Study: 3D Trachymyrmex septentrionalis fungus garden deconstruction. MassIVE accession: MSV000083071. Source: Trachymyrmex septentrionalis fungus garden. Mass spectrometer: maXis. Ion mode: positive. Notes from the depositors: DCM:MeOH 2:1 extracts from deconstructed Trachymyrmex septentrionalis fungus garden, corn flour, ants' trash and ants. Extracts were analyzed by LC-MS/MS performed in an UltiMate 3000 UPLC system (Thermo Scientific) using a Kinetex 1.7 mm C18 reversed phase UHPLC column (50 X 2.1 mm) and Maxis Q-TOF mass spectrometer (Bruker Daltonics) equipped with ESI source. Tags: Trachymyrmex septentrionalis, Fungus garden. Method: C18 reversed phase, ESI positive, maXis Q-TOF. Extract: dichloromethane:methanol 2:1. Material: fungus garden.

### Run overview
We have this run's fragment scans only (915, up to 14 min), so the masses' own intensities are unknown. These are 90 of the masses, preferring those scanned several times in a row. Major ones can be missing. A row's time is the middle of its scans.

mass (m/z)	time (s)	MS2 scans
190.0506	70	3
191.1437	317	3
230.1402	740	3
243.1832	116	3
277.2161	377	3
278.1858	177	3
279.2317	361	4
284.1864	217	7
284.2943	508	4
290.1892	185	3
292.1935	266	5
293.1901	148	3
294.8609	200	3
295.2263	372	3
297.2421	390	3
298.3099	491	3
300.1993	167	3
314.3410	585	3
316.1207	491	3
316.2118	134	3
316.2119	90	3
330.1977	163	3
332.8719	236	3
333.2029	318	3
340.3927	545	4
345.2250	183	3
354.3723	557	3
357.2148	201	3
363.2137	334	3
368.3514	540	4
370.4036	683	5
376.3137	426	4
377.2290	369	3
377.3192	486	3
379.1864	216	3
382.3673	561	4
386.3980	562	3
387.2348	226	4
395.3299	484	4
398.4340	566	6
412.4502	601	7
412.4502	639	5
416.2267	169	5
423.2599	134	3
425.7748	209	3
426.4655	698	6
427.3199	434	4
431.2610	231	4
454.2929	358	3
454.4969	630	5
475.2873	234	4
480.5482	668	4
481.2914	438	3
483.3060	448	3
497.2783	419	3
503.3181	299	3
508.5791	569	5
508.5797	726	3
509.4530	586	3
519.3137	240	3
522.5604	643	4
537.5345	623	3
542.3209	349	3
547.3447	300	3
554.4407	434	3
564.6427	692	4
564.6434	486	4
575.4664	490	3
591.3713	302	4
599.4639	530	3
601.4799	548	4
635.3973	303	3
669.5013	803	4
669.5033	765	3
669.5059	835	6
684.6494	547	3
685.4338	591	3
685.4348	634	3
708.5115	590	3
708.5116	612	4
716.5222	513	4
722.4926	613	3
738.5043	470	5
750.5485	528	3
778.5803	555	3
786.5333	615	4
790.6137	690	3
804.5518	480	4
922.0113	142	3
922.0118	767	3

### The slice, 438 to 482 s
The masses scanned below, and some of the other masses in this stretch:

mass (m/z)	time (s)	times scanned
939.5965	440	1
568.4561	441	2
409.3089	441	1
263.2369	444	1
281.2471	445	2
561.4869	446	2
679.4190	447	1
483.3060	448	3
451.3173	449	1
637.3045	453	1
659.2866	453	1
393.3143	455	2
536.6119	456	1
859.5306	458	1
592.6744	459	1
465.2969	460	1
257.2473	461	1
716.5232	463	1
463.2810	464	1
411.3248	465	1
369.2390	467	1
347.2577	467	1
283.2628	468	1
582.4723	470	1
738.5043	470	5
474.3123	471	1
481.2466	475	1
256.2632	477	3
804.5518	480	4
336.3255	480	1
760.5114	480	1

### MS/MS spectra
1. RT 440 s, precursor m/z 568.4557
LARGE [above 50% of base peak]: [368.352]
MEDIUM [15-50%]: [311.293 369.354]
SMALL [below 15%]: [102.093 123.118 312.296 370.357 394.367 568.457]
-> Ion C33H62NO6+, likely [M+H]+ of C33H61NO6; structure open. A better scan would help confirm this.
Peak assignments: 568.457 precursor | 394.367 C25H48NO2+ | 368.352 C23H46NO2+ | 123.118 C9H15+
Ranked candidates for C33H61NO6 [M+H]+: CCCCCCCCCCCCCCCCCC(=O)OCCN1C(C)(C)CC(OC(=O)CCC(=O)O)CC1(C)C (in silico): 18% | something else: 82%

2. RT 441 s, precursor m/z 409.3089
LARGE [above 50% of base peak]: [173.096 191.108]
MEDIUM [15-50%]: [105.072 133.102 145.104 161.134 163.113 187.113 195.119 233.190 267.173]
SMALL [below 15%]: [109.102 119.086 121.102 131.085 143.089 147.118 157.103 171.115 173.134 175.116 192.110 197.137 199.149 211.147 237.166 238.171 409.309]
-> Best ion formula, uncertain: C28H41O2+.
Peak assignments: 409.309 precursor | 238.171 C18H22+• | 237.166 C18H21+ | 233.190 C16H25O+ | 199.149 C15H19+ | 195.119 C15H15+ | 191.108 C12H15O2+ | 187.113 C13H15O+ | 173.134 C13H17+ | 173.096 C12H13O+ | 163.113 C11H15O+ | 161.134 C12H17+ | 147.118 C11H15+ | 133.102 C10H13+ | 121.102 C9H13+ | 119.086 C9H11+ | 109.102 C8H13+

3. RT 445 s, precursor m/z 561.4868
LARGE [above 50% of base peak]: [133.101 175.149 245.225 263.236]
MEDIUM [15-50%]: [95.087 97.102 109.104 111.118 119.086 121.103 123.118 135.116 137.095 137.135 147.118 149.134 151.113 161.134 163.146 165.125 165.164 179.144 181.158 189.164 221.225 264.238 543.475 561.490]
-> Ion formula C36H65O4+; adduct and structure open.
Peak assignments: 561.490 precursor | 263.236 C18H31O+ | 189.164 C14H21+ | 179.144 C12H19O+ | 175.149 C13H19+ | 165.164 C12H21+ | 161.134 C12H17+ | 151.113 C10H15O+ | 149.134 C11H17+ | 147.118 C11H15+ | 133.101 C10H13+ | 123.118 C9H15+ | 121.103 C9H13+ | 119.086 C9H11+ | 97.102 C7H13+

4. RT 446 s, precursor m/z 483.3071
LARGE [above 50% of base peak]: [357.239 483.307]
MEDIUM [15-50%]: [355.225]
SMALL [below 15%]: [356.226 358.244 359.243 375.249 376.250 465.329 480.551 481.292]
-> Best ion formula, uncertain: C28H44NaO5+. A better scan would help confirm this.

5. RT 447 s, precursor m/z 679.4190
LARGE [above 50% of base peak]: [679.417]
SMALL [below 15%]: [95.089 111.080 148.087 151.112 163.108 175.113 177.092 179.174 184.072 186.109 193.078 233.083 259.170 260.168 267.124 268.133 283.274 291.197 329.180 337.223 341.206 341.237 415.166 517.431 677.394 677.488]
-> Best ion formula, uncertain: C39H60NaO8+. A better scan would help confirm this.

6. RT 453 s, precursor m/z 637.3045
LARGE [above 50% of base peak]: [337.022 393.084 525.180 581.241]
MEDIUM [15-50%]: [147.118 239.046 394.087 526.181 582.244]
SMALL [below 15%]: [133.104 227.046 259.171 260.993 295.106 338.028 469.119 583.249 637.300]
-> Best ion formula, uncertain: C33H51O8P2+.

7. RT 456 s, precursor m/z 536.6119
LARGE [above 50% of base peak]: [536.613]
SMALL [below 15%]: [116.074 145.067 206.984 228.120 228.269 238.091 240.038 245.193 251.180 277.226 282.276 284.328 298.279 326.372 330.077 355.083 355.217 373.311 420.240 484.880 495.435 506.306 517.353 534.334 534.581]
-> Best ion formula, uncertain: C37H78N+.

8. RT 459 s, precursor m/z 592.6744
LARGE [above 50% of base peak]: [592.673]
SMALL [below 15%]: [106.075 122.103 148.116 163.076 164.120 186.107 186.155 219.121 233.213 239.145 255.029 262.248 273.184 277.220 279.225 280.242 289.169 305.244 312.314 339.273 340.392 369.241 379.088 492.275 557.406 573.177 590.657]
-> Ion formula C41H86N+; adduct and structure open. A better scan would help confirm this.

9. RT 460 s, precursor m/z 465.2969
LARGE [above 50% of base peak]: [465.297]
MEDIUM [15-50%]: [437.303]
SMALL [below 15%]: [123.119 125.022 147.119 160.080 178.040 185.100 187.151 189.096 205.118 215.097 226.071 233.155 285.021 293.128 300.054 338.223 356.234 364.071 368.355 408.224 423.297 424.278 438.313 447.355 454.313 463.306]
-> Best ion formula, uncertain: C28H42NaO4+. Another ion of the same compound would help confirm this.

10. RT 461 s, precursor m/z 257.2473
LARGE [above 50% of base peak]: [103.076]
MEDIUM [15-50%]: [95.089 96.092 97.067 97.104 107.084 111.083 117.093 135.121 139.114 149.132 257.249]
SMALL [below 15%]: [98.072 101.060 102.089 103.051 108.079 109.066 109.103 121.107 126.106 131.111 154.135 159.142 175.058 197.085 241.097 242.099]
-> Ion formula C16H33O2+; adduct and structure open. A better scan would help confirm this. Some main peaks are unassigned, so the spectrum may be mixed.

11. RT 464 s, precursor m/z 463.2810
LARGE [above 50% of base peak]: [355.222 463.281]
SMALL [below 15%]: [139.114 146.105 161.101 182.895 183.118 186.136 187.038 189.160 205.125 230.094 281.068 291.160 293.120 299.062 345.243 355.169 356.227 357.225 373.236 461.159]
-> Best ion formula, uncertain: C28H40NaO4+. A better scan would help confirm this.

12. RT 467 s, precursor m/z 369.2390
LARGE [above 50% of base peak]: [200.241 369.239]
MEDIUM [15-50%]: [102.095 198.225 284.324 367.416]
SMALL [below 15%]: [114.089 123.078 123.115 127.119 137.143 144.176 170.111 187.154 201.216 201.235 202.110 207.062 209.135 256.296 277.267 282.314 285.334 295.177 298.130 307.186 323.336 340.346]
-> Ion formula C22H34NaO3+; adduct and structure open. Another ion of the same compound would help confirm this.

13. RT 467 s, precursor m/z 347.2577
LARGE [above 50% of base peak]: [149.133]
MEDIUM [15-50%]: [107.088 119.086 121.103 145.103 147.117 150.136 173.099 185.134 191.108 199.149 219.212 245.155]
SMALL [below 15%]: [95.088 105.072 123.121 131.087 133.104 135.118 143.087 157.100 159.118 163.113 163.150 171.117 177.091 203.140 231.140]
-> Ion C22H35O3+, likely [M+H]+ of C22H34O3; structure open.
Peak assignments: 245.155 C16H21O2+ | 231.140 C15H19O2+ | 219.212 C16H27+ | 199.149 C15H19+ | 191.108 C12H15O2+ | 185.134 C14H17+ | 177.091 C11H13O2+ | 171.117 C13H15+ | 163.113 C11H15O+ | 159.118 C12H15+ | 149.133 C11H17+ | 147.117 C11H15+ | 143.087 C11H11+ | 135.118 C10H15+ | 121.103 C9H13+ | 119.086 C9H11+
Ranked candidates for C22H34O3 [M+H]+: Volemolide, COC12CCC3(C)C(CCC3C(C)C=CC(C)C(C)C)C1=CC(=O)O2: 35% | COC(=O)C1=CC(=O)CCC2(C)C1CCC2C(C)C=CC(C)C(C)C: 5% | Demethylincisterol A4, CCC(C=CC(C)C1CCC2C3=CC(=O)OC3(O)CCC21C)C(C)C: 3% | something else: 57%

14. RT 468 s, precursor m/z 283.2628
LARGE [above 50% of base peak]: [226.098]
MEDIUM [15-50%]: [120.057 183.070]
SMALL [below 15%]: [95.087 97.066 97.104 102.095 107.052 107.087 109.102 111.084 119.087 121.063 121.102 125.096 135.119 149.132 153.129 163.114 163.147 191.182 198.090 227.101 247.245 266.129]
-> Best ion formula, uncertain: C18H35O2+. Some main peaks are unassigned, so the spectrum may be mixed.

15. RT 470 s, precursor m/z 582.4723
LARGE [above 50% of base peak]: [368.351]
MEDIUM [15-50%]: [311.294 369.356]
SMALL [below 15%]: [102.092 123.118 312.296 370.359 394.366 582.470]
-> Ion formula C34H64NO6+; adduct and structure open. A better scan would help confirm this.

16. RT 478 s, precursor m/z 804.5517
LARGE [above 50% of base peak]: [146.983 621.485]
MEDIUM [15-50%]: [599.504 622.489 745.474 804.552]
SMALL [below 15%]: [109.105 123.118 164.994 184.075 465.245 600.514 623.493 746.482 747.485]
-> A weak lead: PC 36:4, C44H80NO8P, [M+Na]+.
Peak assignments: 804.552 precursor | 146.983 C2H5NaO4P+

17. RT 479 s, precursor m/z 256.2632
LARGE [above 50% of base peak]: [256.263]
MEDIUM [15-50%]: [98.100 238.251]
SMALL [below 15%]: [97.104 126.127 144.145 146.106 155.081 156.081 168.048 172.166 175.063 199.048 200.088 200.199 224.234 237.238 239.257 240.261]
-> Ion formula C16H34NO+; adduct and structure open.

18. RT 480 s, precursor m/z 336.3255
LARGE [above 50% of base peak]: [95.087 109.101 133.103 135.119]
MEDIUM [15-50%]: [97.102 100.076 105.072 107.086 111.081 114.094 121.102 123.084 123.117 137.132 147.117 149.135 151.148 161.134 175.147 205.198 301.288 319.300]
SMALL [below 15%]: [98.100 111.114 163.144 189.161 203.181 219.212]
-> Ion formula C22H42NO+; adduct and structure open.

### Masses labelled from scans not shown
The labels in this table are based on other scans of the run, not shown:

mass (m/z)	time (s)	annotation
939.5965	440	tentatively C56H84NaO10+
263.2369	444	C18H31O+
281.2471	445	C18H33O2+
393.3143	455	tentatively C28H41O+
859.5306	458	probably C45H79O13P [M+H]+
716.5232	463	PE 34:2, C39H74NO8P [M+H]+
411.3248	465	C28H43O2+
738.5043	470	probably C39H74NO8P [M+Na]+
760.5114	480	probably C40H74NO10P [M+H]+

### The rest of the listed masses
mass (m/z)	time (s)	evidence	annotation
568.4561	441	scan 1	probably C33H61NO6 [M+H]+
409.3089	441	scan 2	tentatively C28H41O2+
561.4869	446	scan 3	C36H65O4+
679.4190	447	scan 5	tentatively C39H60NaO8+
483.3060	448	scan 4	tentatively C28H44NaO5+
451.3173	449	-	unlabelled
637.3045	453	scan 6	tentatively C33H51O8P2+
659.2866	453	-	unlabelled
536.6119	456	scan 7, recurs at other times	tentatively C37H78N+ (perhaps background, or a peak's tail)
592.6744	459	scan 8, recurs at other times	probably C41H86N+ (perhaps background, or a peak's tail)
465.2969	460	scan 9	tentatively C28H42NaO4+
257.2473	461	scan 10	probably C16H33O2+ (the spectrum may be mixed)
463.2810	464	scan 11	tentatively C28H40NaO4+
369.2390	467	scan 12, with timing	probably [M+Na]+ of the molecule that gives 347.2577 (C22H34O3)
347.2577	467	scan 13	probably C22H34O3 [M+H]+
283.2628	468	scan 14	tentatively C18H35O2+ (the spectrum may be mixed)
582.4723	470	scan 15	probably C34H64NO6+
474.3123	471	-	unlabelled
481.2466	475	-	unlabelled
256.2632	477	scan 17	probably C16H34NO+
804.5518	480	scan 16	tentatively PC 36:4, C44H80NO8P [M+Na]+
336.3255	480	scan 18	probably C22H42NO+

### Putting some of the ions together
- At 467 s, 2 masses probably come from one molecule, C22H34O3: 347.2577 [M+H]+ and 369.2390 [M+Na]+.